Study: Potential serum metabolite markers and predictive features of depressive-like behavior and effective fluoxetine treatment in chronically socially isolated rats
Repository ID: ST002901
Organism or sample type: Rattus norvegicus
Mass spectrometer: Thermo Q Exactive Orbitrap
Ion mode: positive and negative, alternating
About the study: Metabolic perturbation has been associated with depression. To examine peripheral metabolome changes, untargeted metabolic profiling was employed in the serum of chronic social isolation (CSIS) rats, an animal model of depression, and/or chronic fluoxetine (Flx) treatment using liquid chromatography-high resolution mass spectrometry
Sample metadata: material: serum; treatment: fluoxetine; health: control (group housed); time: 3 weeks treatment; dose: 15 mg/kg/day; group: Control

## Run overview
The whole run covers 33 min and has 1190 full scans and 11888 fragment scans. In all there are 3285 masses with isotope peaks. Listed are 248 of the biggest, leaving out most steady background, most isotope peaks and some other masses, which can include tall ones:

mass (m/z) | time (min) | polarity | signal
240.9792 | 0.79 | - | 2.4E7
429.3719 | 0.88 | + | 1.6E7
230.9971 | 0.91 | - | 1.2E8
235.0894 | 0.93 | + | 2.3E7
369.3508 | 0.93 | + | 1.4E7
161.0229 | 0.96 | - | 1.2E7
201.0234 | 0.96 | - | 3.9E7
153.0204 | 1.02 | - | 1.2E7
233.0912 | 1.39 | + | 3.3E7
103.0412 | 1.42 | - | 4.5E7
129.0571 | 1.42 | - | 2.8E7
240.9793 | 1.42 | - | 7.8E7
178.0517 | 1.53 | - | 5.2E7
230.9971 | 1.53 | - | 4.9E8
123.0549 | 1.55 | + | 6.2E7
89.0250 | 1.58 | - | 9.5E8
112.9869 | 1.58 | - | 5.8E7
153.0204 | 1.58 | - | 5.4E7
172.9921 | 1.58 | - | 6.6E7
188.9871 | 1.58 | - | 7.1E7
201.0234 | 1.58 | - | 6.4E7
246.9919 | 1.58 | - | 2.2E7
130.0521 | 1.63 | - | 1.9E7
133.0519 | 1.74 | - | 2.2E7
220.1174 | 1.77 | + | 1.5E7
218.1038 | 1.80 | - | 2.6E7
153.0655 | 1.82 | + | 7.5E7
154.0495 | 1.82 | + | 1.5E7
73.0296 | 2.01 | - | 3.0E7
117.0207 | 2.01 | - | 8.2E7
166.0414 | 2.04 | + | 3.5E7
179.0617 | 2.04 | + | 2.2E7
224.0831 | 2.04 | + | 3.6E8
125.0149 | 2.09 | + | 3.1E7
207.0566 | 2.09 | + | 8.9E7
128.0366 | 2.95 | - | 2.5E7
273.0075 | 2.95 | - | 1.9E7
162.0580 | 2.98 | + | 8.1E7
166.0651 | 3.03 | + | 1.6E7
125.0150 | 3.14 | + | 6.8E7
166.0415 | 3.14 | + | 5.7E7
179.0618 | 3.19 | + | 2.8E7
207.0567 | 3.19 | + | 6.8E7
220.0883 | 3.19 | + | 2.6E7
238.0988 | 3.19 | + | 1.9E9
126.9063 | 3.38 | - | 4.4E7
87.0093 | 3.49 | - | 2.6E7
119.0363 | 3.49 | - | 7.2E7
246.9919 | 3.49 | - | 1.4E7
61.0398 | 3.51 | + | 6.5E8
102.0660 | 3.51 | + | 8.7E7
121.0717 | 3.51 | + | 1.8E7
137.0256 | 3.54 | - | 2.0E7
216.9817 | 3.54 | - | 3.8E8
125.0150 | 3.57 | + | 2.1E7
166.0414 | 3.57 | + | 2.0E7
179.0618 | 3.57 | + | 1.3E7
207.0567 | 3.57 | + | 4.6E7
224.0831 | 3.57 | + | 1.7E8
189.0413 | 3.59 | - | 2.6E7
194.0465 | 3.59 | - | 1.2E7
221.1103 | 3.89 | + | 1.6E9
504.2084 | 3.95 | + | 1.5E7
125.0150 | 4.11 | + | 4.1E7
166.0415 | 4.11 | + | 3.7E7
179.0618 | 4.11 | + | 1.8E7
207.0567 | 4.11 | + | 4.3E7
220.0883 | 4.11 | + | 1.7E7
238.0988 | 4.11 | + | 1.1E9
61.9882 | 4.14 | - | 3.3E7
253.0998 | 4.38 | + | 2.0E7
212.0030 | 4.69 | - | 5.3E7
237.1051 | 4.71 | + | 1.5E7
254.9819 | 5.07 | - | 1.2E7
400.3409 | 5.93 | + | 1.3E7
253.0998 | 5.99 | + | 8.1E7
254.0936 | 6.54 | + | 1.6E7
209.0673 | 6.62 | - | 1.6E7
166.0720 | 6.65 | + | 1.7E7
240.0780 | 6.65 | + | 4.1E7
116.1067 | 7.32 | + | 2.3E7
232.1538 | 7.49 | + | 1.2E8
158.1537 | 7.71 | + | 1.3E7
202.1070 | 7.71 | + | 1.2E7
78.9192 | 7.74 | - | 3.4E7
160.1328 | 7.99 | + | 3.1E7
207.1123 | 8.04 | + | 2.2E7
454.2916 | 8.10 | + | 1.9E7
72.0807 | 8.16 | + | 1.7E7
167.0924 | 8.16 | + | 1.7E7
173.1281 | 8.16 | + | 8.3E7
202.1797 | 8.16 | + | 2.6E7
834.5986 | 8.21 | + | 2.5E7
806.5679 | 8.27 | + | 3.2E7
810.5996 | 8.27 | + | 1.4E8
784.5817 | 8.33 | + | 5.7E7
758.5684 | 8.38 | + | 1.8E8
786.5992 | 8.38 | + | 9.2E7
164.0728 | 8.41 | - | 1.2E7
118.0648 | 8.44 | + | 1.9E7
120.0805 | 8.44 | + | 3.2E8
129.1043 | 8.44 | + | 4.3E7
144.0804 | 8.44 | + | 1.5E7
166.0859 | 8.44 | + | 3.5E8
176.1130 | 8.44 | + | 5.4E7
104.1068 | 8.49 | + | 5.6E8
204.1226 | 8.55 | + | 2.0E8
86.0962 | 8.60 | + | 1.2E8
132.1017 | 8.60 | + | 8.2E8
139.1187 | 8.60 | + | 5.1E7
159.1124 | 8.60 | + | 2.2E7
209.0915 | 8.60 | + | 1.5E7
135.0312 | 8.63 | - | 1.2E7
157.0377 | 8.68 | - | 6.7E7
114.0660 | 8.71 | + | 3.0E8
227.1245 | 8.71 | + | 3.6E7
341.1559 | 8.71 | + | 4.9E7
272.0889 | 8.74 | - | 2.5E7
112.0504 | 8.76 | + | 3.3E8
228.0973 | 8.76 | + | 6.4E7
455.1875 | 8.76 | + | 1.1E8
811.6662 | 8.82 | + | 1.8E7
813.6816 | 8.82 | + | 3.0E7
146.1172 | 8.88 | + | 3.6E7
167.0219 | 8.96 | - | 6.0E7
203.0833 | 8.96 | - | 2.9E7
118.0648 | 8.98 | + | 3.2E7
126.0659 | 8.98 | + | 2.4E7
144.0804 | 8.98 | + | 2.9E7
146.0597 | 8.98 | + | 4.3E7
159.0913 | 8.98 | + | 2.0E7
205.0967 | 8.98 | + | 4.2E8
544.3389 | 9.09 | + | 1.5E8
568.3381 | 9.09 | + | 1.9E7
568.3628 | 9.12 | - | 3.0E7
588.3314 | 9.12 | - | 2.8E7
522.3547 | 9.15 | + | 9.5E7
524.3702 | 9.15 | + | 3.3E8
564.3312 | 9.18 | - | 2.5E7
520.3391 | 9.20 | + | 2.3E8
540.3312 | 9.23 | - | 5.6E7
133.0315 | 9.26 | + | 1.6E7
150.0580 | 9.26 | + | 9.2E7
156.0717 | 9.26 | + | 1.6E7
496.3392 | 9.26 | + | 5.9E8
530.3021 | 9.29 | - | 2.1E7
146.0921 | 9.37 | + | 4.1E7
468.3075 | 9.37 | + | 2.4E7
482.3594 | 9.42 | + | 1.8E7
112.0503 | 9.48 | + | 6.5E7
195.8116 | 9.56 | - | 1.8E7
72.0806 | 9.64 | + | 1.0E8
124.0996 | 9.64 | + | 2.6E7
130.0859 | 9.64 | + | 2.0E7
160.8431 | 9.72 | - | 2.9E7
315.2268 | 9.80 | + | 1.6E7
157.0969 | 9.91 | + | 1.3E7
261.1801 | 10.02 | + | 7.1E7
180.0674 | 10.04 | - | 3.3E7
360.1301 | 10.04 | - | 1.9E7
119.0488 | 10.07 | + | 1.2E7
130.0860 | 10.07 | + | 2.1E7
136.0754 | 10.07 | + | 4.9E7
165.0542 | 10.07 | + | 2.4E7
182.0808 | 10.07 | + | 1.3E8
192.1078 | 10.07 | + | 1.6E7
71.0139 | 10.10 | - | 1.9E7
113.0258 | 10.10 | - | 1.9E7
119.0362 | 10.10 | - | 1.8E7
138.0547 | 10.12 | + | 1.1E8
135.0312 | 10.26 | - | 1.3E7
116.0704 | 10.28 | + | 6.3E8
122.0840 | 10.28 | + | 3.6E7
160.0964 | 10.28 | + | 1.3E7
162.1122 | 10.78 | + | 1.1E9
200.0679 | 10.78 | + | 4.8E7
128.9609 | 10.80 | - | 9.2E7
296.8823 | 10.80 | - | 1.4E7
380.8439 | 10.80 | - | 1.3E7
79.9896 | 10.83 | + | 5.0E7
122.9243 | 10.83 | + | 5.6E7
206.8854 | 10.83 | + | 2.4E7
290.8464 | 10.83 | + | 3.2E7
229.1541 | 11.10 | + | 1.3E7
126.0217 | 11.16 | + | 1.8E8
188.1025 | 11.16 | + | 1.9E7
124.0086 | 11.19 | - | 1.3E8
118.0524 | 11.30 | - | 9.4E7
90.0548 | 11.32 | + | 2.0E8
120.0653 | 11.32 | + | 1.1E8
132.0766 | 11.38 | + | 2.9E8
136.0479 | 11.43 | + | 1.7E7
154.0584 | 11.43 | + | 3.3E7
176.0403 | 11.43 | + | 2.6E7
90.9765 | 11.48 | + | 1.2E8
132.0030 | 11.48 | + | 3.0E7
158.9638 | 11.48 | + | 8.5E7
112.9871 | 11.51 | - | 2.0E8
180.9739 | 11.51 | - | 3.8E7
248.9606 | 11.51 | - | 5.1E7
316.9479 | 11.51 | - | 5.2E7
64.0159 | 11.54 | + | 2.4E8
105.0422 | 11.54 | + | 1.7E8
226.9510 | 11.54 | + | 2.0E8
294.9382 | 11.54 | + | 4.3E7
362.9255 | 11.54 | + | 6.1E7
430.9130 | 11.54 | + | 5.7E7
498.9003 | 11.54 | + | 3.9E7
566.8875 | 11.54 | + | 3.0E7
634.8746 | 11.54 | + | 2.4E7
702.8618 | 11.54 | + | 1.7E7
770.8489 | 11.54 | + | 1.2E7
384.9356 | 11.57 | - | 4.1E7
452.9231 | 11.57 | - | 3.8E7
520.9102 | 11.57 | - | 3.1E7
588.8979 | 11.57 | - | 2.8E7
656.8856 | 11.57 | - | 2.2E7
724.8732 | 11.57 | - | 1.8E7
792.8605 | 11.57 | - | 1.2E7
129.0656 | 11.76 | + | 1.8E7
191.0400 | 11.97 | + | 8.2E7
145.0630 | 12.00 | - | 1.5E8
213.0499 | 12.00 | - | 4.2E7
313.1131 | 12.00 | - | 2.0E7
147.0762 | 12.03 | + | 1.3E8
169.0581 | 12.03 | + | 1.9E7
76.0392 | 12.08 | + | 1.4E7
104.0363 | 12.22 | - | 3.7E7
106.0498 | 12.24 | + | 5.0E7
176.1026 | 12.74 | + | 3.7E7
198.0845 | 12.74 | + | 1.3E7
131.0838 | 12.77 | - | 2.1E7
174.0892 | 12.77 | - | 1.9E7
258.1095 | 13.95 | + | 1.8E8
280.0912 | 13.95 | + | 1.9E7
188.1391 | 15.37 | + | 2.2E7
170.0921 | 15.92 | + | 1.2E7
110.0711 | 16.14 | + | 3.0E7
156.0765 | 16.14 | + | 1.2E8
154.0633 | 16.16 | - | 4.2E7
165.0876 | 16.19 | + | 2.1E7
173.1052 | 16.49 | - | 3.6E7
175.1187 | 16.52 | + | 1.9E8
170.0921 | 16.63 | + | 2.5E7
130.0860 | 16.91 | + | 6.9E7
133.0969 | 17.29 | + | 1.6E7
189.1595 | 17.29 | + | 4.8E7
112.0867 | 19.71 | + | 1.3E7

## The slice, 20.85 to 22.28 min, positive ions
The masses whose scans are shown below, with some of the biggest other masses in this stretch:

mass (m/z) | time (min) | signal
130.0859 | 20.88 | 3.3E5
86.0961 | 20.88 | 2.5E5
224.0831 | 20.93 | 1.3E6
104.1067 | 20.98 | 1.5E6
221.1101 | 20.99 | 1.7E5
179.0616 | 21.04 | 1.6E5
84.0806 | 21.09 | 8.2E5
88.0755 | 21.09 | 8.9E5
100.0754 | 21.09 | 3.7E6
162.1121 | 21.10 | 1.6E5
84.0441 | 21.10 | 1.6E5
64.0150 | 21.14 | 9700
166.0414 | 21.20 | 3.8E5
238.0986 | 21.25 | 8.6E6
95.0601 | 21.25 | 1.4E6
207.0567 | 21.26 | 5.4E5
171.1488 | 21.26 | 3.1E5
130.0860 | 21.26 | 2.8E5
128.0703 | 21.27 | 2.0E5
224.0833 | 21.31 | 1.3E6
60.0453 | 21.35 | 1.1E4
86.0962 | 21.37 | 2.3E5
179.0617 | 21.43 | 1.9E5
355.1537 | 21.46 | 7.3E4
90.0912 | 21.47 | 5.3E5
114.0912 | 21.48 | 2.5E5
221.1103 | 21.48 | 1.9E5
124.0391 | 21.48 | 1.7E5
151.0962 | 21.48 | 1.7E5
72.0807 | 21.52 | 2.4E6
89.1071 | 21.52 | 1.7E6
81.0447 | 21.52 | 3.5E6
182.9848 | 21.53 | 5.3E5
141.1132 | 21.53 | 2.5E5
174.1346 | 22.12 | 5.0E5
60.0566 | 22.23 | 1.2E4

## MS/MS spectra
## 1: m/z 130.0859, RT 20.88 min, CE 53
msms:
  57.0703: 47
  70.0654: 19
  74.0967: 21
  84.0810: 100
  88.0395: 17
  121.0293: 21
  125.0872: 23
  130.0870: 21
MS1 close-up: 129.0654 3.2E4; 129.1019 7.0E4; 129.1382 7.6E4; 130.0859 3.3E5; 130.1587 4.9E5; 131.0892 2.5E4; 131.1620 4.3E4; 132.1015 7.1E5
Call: Ion C6H12NO2+, likely [M+H]+ of C6H11NO2; structure open. Estimated probability 0.95.
Fragment ions:
  57.0703 = C4H9+ (loss of C2H3NO2)
  70.0654 = C4H8N+ (loss of C2H4O2)
  74.0967 = C4H12N+ (loss of C2O2)
  84.0810 = C5H10N+ (loss of CH2O2)
  88.0395 = C3H6NO2+ (loss of C3H6)
  130.0870 = C6H12NO2+ (precursor)

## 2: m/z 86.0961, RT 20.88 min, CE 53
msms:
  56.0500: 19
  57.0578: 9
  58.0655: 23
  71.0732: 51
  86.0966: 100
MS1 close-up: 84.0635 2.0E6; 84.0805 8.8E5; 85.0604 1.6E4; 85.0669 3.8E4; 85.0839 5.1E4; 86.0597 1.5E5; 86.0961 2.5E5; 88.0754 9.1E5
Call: Composition C5H12N+; not identified further. Estimated probability 1.00.
Fragment ions:
  56.0500 = C3H6N+ (loss of C2H6)
  58.0655 = C3H8N+ (loss of C2H4)
  86.0966 = C5H12N+ (precursor)

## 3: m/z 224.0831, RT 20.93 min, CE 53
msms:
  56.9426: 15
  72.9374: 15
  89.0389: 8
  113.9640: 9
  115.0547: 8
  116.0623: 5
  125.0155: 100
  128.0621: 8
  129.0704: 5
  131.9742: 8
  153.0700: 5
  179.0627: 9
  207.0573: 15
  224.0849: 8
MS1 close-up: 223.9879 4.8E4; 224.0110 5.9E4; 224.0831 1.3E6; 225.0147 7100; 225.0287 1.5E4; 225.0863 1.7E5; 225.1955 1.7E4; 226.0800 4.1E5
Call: Composition C12H15ClNO+; not identified further. Estimated probability 1.00. Likely class: Benzene and substituted derivatives.
Fragment ions:
  89.0389 = C7H5+
  115.0547 = C9H7+
  125.0155 = C7H6Cl+ (loss of C5H9NO)
  129.0704 = C10H9+ (loss of C2H6ClNO)
  179.0627 = C11H12Cl+ (loss of CH3NO)
  207.0573 = C12H12ClO+ (loss of NH3)
  224.0849 = C12H15ClNO+ (precursor)

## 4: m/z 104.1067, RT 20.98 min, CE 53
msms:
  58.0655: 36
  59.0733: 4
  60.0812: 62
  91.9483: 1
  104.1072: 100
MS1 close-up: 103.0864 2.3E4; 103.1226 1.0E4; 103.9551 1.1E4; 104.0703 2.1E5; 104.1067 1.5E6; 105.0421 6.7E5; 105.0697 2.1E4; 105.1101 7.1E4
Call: Composition C5H14NO+; not identified further. Estimated probability 1.00.
Fragment ions:
  58.0655 = C3H8N+ (loss of C2H6O)
  60.0812 = C3H10N+ (loss of C2H4O)
  104.1072 = C5H14NO+ (precursor)

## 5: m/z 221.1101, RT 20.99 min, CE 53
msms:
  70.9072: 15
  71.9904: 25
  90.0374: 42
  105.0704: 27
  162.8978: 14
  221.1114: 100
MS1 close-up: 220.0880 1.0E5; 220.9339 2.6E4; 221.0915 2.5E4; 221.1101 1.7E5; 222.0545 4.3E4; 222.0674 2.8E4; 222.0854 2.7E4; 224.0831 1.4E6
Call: C12H16N2S, seen as [M+H]+; assigned to Xylazine, Cc1cccc(C)c1NC1=NCCCS1. Estimated probability 0.96. Likely class: Benzene and substituted derivatives.
Fragment ions:
  71.9904 = C2H2NS+
  90.0374 = C3H8NS+
  105.0704 = C8H9+ (*c1c(C)cccc1C)
  221.1114 = C12H17N2S+ (precursor)
Structure candidates for C12H16N2S [M+H]+, most likely first:
  0.96 Xylazine, Cc1cccc(C)c1NC1=NCCCS1
  0.04 something else

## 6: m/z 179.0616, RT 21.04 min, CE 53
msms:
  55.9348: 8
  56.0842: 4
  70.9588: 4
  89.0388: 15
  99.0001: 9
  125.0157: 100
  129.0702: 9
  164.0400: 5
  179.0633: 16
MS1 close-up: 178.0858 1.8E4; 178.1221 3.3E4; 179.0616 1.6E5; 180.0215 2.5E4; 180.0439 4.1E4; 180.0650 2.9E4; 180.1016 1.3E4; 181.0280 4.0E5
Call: Composition C11H12Cl+; not identified further. Estimated probability 0.99. Likely class: Benzene and substituted derivatives.
Fragment ions:
  89.0388 = C7H5+ (loss of C4H7Cl)
  99.0001 = C5H4Cl+ (loss of C6H8)
  125.0157 = C7H6Cl+ (loss of C4H6)
  129.0702 = C10H9+ (loss of CH3Cl)
  179.0633 = C11H12Cl+ (precursor)
Structure candidates for C11H13ClO [M+H-H2O]+, most likely first:
  0.03 1-(2-chlorophenyl)cyclopentan-1-ol, OC1(c2ccccc2Cl)CCCC1
  0.03 (2-chlorophenyl)-cyclobutylmethanol, OC(c1ccccc1Cl)C1CCC1
  0.03 1-[(2-chlorophenyl)methyl]cyclobutan-1-ol, OC1(Cc2ccccc2Cl)CCC1
  0.03 (4-chlorophenyl)-cyclobutylmethanol, OC(c1ccc(Cl)cc1)C1CCC1
  0.88 something else

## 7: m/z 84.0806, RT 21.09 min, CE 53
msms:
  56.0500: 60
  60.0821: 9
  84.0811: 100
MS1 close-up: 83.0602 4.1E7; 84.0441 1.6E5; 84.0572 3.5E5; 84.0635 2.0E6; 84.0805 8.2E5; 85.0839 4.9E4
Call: Composition C5H10N+; not identified further. Estimated probability 1.00.
Fragment ions:
  56.0500 = C3H6N+ (loss of C2H4)
  84.0811 = C5H10N+ (precursor)

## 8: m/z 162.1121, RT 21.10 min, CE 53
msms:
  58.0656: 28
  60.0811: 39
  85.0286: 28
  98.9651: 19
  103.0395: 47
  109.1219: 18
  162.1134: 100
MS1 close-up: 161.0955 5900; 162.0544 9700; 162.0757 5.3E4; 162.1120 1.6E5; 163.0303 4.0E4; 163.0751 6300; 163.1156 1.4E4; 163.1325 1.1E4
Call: Composition C7H16NO3+; not identified further. Estimated probability 1.00.
Fragment ions:
  58.0656 = C3H8N+
  60.0811 = C3H10N+
  85.0286 = C4H5O2+
  103.0395 = C4H7O3+ (loss of C3H9N)
  162.1134 = C7H16NO3+ (precursor)

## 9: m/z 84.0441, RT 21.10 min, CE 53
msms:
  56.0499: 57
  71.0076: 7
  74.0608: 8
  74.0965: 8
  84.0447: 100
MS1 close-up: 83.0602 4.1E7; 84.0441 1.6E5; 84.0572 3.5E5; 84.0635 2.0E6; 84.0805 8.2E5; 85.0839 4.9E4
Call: Ion C4H6NO+, likely [M+H]+ of C4H5NO; structure open. Estimated probability 0.84. The spectrum may be mixed.
Fragment ions:
  56.0499 = C3H6N+ (loss of CO)
  84.0447 = C4H6NO+ (precursor)

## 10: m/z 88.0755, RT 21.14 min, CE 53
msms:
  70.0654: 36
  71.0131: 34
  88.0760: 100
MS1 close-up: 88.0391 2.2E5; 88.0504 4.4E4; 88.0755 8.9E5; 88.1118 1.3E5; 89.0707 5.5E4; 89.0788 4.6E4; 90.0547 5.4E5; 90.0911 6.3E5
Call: Ion C4H10NO+, likely [M+H]+ of C4H9NO; structure open. Estimated probability 0.93.
Fragment ions:
  70.0654 = C4H8N+ (loss of H2O)
  88.0760 = C4H10NO+ (precursor)
Structure candidates for C4H9NO [M+H]+, most likely first:
  0.17 2-(1-Aziridinyl)ethanol, OCCN1CC1
  0.06 pyrrolidin-3-ol, OC1CCNC1
  0.06 Morpholine, C1COCCN1
  0.04 3-aminobutan-2-one, CC(=O)C(C)N
  0.67 something else

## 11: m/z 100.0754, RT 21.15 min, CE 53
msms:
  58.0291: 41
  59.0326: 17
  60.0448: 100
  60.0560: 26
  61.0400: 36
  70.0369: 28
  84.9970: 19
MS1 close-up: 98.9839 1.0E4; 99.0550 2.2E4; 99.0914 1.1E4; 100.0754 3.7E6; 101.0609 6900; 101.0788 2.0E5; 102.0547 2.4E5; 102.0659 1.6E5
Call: Composition C5H10NO+; not identified further. Estimated probability 1.00.
Fragment ions:
  58.0291 = C2H4NO+ (loss of C3H6)
  60.0448 = C2H6NO+ (loss of C3H4)

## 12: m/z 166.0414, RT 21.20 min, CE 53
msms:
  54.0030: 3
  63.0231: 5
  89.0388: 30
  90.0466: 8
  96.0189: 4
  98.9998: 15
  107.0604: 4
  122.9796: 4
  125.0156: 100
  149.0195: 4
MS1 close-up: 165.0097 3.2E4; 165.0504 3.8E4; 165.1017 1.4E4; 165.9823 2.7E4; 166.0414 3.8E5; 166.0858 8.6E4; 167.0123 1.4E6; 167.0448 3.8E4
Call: Composition C9H9ClN+; not identified further. Estimated probability 0.99.
Fragment ions:
  63.0231 = C5H3+
  89.0388 = C7H5+ (loss of C2H4ClN)
  98.9998 = C5H4Cl+ (loss of C4H5N)
  125.0156 = C7H6Cl+ (loss of C2H3N)

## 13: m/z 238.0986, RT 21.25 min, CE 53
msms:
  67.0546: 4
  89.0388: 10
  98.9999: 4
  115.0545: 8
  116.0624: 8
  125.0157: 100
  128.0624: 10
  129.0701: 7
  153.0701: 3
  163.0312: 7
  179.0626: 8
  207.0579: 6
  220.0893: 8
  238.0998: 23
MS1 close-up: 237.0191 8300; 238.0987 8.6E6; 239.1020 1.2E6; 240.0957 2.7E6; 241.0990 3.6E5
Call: [M+H]+, C13H16ClNO, CNC1(c2ccccc2Cl)CCCCC1=O, Ketamine [level 2] No standard was run, so an isomer is possible.
Fragment ions:
  67.0546 = C5H7+
  89.0388 = C7H5+
  98.9999 = C5H4Cl+
  115.0545 = C9H7+
  125.0157 = C7H6Cl+ chlorobenzyl
  128.0624 = C10H8+•
  129.0701 = C10H9+
  163.0312 = C10H8Cl+ (loss of C3H9NO)
  238.0998 = C13H17ClNO+ (precursor)

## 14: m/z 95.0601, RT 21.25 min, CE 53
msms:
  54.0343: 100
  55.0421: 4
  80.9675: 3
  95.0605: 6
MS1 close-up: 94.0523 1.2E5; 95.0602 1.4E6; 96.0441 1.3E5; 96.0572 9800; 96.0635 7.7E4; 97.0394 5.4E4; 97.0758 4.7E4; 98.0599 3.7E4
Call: Composition C5H7N2+; not identified further. Estimated probability 0.98.
Fragment ions:
  54.0343 = C3H4N+ (loss of C2H3N)
  95.0605 = C5H7N2+ (precursor)

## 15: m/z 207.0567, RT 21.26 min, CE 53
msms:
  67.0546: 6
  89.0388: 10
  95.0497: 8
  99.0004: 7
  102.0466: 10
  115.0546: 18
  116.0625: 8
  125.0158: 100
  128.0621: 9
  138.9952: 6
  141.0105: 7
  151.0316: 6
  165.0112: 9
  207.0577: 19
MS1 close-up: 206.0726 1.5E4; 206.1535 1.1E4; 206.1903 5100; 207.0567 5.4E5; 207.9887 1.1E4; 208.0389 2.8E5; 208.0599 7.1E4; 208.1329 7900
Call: Composition C12H12ClO+; not identified further. Estimated probability 0.99.
Fragment ions:
  67.0546 = C5H7+
  89.0388 = C7H5+
  95.0497 = C6H7O+
  99.0004 = C5H4Cl+
  115.0546 = C9H7+ (loss of C3H5ClO)
  125.0158 = C7H6Cl+ (loss of C5H6O)
  138.9952 = C7H4ClO+ (loss of C5H8)
  141.0105 = C7H6ClO+ (loss of C5H6)
  151.0316 = C9H8Cl+ (loss of C3H4O)
  165.0112 = C9H6ClO+ (loss of C3H6)
  207.0577 = C12H12ClO+ (precursor)

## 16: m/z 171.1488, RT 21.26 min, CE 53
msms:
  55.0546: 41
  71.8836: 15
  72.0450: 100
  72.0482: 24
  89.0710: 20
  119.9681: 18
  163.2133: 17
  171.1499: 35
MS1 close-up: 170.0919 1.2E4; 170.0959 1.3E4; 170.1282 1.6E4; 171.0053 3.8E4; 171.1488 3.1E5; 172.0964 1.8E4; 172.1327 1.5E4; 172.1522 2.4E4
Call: Ion C9H19N2O+, likely [M+H]+ of C9H18N2O; structure open. Estimated probability 0.93.
Fragment ions:
  55.0546 = C4H7+
  72.0450 = C3H6NO+ (loss of C6H13N)
  89.0710 = C3H9N2O+ (loss of C6H10)
  171.1499 = C9H19N2O+ (precursor)
Structure candidates for C9H18N2O [M+H]+, most likely first:
  0.50 3-Cyclohexyl-1,1-dimethylurea, CN(C)C(=O)NC1CCCCC1
  0.50 something else

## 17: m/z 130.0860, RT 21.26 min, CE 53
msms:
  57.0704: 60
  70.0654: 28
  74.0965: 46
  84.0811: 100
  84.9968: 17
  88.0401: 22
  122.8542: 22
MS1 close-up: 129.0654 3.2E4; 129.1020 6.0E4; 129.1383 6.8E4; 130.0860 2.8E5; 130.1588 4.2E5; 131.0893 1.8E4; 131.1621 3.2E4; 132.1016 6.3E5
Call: Ion C6H12NO2+, likely [M+H]+ of C6H11NO2; structure open. Estimated probability 0.91.
Fragment ions:
  57.0704 = C4H9+ (loss of C2H3NO2)
  70.0654 = C4H8N+ (loss of C2H4O2)
  74.0965 = C4H12N+ (loss of C2O2)
  84.0811 = C5H10N+ (loss of CH2O2)
  88.0401 = C3H6NO2+ (loss of C3H6)
Structure candidates for C6H11NO2 [M+H]+, most likely first:
  0.04 2-iminohexanoic acid, CCCCC(=N)C(=O)O
  0.04 2-imino-3-methylpentanoic acid, CCC(C)C(=N)C(=O)O
  0.03 Pipecolic acid, O=C(O)C1CCCCN1
  0.89 something else

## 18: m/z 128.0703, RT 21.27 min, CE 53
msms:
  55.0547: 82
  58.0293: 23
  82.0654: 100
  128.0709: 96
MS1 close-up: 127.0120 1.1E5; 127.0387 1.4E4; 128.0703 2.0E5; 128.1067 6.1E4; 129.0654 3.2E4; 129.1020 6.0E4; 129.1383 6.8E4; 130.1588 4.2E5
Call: Composition C6H10NO2+; not identified further. Estimated probability 0.98.
Fragment ions:
  55.0547 = C4H7+ (loss of C2H3NO2)
  58.0293 = C2H4NO+ (loss of C4H6O)
  82.0654 = C5H8N+ (loss of CH2O2)
  128.0709 = C6H10NO2+ (precursor)
Structure candidates for C6H9NO2 [M+H]+, most likely first:
  0.12 2,3,4,5-tetrahydropyridine-2-carboxylic acid, O=C(O)C1CCCC=N1
  0.05 4-Methylene-proline, C=C1CNC(C(=O)O)C1
  0.04 3-azabicyclo[3.1.0]hexane-2-carboxylic acid, O=C(O)C1NCC2CC21
  0.79 something else

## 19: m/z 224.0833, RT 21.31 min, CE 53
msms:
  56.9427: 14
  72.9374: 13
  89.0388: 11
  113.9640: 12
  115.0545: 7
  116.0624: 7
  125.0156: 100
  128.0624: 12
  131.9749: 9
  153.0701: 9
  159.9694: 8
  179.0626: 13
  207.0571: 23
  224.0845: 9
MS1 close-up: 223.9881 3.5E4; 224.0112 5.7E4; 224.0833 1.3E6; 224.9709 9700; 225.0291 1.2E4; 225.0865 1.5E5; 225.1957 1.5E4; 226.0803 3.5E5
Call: Composition C12H15ClNO+; not identified further. Estimated probability 1.00. Likely class: Benzene and substituted derivatives.
Fragment ions:
  89.0388 = C7H5+
  115.0545 = C9H7+
  125.0156 = C7H6Cl+ (loss of C5H9NO)
  128.0624 = C10H8+•
  179.0626 = C11H12Cl+ (loss of CH3NO)
  207.0571 = C12H12ClO+ (loss of NH3)
  224.0845 = C12H15ClNO+ (precursor)

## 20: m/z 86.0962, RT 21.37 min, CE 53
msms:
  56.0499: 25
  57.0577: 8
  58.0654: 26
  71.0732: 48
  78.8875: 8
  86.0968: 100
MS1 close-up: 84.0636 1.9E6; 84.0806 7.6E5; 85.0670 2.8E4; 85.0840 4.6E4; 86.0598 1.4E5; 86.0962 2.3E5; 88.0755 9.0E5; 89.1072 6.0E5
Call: Composition C5H12N+; not identified further. Estimated probability 1.00. Likely class: Organonitrogen compounds.
Fragment ions:
  56.0499 = C3H6N+ (loss of C2H6)
  58.0654 = C3H8N+ (loss of C2H4)
  86.0968 = C5H12N+ (precursor)

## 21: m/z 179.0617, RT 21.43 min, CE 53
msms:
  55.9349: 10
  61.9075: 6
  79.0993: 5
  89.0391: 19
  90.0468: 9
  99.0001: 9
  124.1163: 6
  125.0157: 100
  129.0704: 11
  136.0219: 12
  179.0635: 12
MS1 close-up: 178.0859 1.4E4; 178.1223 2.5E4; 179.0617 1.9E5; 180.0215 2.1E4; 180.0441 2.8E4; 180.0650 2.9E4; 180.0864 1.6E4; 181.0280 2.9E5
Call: Composition C11H12Cl+; not identified further. Estimated probability 0.99. Likely class: Benzene and substituted derivatives.
Fragment ions:
  89.0391 = C7H5+ (loss of C4H7Cl)
  99.0001 = C5H4Cl+ (loss of C6H8)
  125.0157 = C7H6Cl+ (loss of C4H6)
  129.0704 = C10H9+ (loss of CH3Cl)
  179.0635 = C11H12Cl+ (precursor)

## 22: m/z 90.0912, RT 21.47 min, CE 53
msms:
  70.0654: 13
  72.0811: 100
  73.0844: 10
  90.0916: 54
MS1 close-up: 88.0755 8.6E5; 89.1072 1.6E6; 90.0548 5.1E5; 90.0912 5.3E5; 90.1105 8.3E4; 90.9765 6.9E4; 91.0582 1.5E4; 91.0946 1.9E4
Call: Tentatively Dimethylethanolamine, CN(C)CCO (C4H11NO, [M+H]+). Estimated probability 0.67. Likely class: Organonitrogen compounds. The spectrum may be mixed.
Fragment ions:
  72.0811 = C4H10N+ (loss of H2O)
  90.0916 = C4H12NO+ (precursor)
Structure candidates for C4H11NO [M+H]+, most likely first:
  0.67 Dimethylethanolamine, CN(C)CCO
  0.04 3-aminobutan-2-ol, CC(N)C(C)O
  0.29 something else

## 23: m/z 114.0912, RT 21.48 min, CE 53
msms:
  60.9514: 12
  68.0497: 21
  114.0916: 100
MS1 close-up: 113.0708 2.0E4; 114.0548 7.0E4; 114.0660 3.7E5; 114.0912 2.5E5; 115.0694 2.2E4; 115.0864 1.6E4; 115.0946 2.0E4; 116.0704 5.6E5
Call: Ion C6H12NO+, likely [M+H]+ of C6H11NO; structure open. A better scan would help confirm this. Estimated probability 0.71. The spectrum may be mixed.
Fragment ions:
  68.0497 = C4H6N+ (loss of C2H6O)
  114.0916 = C6H12NO+ (precursor)
Structure candidates for C6H11NO [M+H]+, most likely first:
  0.31 Caprolactam, OC1=NCCCCC1
  0.04 Cyclohexanone oxime, ON=C1CCCCC1
  0.03 N-(2,2-dimethylcyclobutylidene)hydroxylamine, CC1(C)CCC1=NO
  0.62 something else

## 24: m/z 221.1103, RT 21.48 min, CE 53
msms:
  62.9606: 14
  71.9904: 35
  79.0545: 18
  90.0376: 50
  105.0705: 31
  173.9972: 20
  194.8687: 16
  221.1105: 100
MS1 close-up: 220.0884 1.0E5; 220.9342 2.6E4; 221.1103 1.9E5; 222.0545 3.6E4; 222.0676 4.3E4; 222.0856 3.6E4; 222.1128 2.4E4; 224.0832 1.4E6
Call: C12H16N2S, seen as [M+H]+; assigned to Xylazine, Cc1cccc(C)c1NC1=NCCCS1. Estimated probability 0.90. Likely class: Benzene and substituted derivatives.
Fragment ions:
  71.9904 = C2H2NS+
  79.0545 = C6H7+
  90.0376 = C3H8NS+
  105.0705 = C8H9+ (*c1c(C)cccc1C)
  221.1105 = C12H17N2S+ (precursor)
Structure candidates for C12H16N2S [M+H]+, most likely first:
  0.90 Xylazine, Cc1cccc(C)c1NC1=NCCCS1
  0.10 something else

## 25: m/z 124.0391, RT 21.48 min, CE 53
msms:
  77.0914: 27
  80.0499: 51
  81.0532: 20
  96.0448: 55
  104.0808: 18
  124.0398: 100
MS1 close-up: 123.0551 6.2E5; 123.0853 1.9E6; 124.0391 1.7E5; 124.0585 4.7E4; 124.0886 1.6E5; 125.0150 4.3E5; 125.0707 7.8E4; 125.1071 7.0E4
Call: Ion C6H6NO2+, likely [M+H]+ of C6H5NO2; structure open. Estimated probability 0.84. Likely class: Pyridines and derivatives. The spectrum may be mixed.
Fragment ions:
  80.0499 = C5H6N+ (loss of CO2)
  96.0448 = C5H6NO+ (loss of CO)
  124.0398 = C6H6NO2+ (precursor)
Structure candidates for C6H5NO2 [M+H]+, most likely first:
  0.48 nicotinic acid, O=C(O)c1cccnc1
  0.25 Isonicotinic acid, O=C(O)c1ccncc1
  0.27 something else

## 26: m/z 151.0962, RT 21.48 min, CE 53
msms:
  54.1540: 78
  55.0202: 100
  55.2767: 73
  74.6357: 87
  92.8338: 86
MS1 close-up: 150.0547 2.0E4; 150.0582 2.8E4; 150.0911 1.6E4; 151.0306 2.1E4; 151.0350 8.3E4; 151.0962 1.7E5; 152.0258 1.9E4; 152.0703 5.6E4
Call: Best ion formula, uncertain: C6H15O4+. A better scan would help confirm this. Some main peaks are unassigned, so the spectrum may be mixed.

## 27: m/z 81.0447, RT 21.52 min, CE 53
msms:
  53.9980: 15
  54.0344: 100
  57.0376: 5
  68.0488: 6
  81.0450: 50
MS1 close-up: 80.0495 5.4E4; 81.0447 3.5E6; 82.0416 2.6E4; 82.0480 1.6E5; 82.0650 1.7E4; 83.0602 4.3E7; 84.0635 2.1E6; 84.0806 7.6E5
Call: Composition C4H5N2+; not identified further. Estimated probability 0.93.
Fragment ions:
  54.0344 = C3H4N+ (loss of HCN)
  81.0450 = C4H5N2+ (precursor)
Structure candidates for C4H4N2 [M+H]+, most likely first:
  0.36 Pyrimidine, c1cncnc1
  0.15 Pyrazine, c1cnccn1
  0.05 Pyridazine, c1ccnnc1
  0.44 something else

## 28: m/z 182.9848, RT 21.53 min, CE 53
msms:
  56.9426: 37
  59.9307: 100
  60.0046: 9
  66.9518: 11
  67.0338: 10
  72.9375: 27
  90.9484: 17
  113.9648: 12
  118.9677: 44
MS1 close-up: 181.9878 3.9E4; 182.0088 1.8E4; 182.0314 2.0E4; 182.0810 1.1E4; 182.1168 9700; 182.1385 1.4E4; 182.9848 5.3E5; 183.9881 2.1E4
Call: Reads as inorganic or metal-containing ion. Estimated probability 0.80.

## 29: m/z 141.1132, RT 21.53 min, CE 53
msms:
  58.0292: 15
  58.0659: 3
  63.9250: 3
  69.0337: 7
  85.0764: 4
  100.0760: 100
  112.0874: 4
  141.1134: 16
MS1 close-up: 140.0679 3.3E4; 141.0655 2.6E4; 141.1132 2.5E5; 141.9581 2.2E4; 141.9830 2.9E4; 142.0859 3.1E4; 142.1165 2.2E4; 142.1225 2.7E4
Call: Composition C6H13N4+; not identified further. Some main peaks are unassigned, so the spectrum may be mixed.

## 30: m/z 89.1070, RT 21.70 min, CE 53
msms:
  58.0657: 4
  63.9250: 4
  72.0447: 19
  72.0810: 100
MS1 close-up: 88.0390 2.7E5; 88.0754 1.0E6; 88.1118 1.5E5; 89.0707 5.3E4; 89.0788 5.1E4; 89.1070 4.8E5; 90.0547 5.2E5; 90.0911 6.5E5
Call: [M+H]+ of C4H12N2, probably Putrescine, NCCCCN. Estimated probability 0.89. Likely class: Organonitrogen compounds.
Fragment ions:
  58.0657 = C3H8N+ (loss of CH5N)
  72.0810 = C4H10N+ (loss of NH3)
Structure candidates for C4H12N2 [M+H]+, most likely first:
  0.89 Putrescine, NCCCCN
  0.11 something else

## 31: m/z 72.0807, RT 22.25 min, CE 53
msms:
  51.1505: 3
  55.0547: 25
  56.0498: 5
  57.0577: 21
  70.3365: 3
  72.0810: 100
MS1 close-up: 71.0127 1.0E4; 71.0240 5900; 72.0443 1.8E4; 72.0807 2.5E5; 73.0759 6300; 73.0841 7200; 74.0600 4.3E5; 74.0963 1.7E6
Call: This mass peaks at the same time as that of scan 30, and together they fit one molecule, C4H12N2, as [M+H]+ there and [M+H-NH3]+ here. The ion is then C4H10N+.
Fragment ions:
  55.0547 = C4H7+ (loss of NH3)
  56.0498 = C3H6N+ (loss of CH4)
  72.0810 = C4H10N+ (precursor)

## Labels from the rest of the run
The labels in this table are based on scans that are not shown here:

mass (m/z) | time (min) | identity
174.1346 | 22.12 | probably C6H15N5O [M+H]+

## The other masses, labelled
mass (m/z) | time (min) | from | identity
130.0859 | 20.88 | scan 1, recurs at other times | probably C6H11NO2 [M+H]+ (perhaps background, or a peak's tail)
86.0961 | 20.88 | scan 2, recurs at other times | C5H12N+ (perhaps background, or a peak's tail)
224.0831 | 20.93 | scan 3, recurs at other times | C12H15ClNO+ (perhaps background, or a peak's tail)
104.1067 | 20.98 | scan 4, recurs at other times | C5H14NO+ (perhaps background, or a peak's tail)
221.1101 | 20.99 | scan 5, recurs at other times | Xylazine, C12H16N2S [M+H]+ (perhaps background, or a peak's tail)
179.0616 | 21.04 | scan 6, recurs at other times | C11H12Cl+ (perhaps background, or a peak's tail)
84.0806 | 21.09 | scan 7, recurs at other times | C5H10N+ (perhaps background, or a peak's tail)
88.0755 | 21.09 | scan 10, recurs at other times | probably C4H9NO [M+H]+ (perhaps background, or a peak's tail)
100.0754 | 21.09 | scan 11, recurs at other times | C5H10NO+ (perhaps background, or a peak's tail)
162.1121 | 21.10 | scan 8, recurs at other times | C7H16NO3+ (perhaps background, or a peak's tail)
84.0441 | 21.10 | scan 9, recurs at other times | probably C4H5NO [M+H]+ (the spectrum may be mixed) (perhaps background, or a peak's tail)
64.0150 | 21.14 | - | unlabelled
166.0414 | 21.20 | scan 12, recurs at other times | C9H9ClN+ (perhaps background, or a peak's tail)
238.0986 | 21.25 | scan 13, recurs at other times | putatively Ketamine, C13H16ClNO [M+H]+ (perhaps background, or a peak's tail)
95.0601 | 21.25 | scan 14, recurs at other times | C5H7N2+ (perhaps background, or a peak's tail)
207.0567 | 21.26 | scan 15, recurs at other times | C12H12ClO+ (perhaps background, or a peak's tail)
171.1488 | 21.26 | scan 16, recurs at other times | probably C9H18N2O [M+H]+ (perhaps background, or a peak's tail)
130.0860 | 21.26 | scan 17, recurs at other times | probably C6H11NO2 [M+H]+ (perhaps background, or a peak's tail)
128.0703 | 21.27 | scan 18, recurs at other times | C6H10NO2+ (perhaps background, or a peak's tail)
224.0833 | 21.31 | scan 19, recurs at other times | C12H15ClNO+ (perhaps background, or a peak's tail)
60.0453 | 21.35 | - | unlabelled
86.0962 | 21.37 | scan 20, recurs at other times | C5H12N+ (perhaps background, or a peak's tail)
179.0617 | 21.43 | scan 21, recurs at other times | C11H12Cl+ (perhaps background, or a peak's tail)
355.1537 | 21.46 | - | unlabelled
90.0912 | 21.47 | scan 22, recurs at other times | tentatively Dimethylethanolamine, C4H11NO [M+H]+ (the spectrum may be mixed) (perhaps background, or a peak's tail)
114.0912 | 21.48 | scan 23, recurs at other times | probably C6H11NO [M+H]+ (the spectrum may be mixed) (perhaps background, or a peak's tail)
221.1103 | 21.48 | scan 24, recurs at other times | Xylazine, C12H16N2S [M+H]+ (perhaps background, or a peak's tail)
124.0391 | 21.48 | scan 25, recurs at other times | probably C6H5NO2 [M+H]+ (the spectrum may be mixed) (perhaps background, or a peak's tail)
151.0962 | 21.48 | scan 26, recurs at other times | tentatively C6H15O4+ (the spectrum may be mixed) (perhaps background, or a peak's tail)
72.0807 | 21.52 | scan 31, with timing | probably [M+H-NH3]+ of the molecule that gives 89.1071 (likely Putrescine)
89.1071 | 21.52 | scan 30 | likely Putrescine, C4H12N2 [M+H]+
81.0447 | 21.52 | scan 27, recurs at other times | C4H5N2+ (perhaps background, or a peak's tail)
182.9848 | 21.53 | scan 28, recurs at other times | probably an inorganic or metal-containing ion (perhaps background, or a peak's tail)
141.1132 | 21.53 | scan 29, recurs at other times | probably C6H13N4+ (the spectrum may be mixed) (perhaps background, or a peak's tail)
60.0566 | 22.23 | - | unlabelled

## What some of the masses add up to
- At 21.52 min, 2 masses probably come from one molecule, likely Putrescine (C4H12N2): 89.1071 [M+H]+ and 72.0807 [M+H-NH3]+.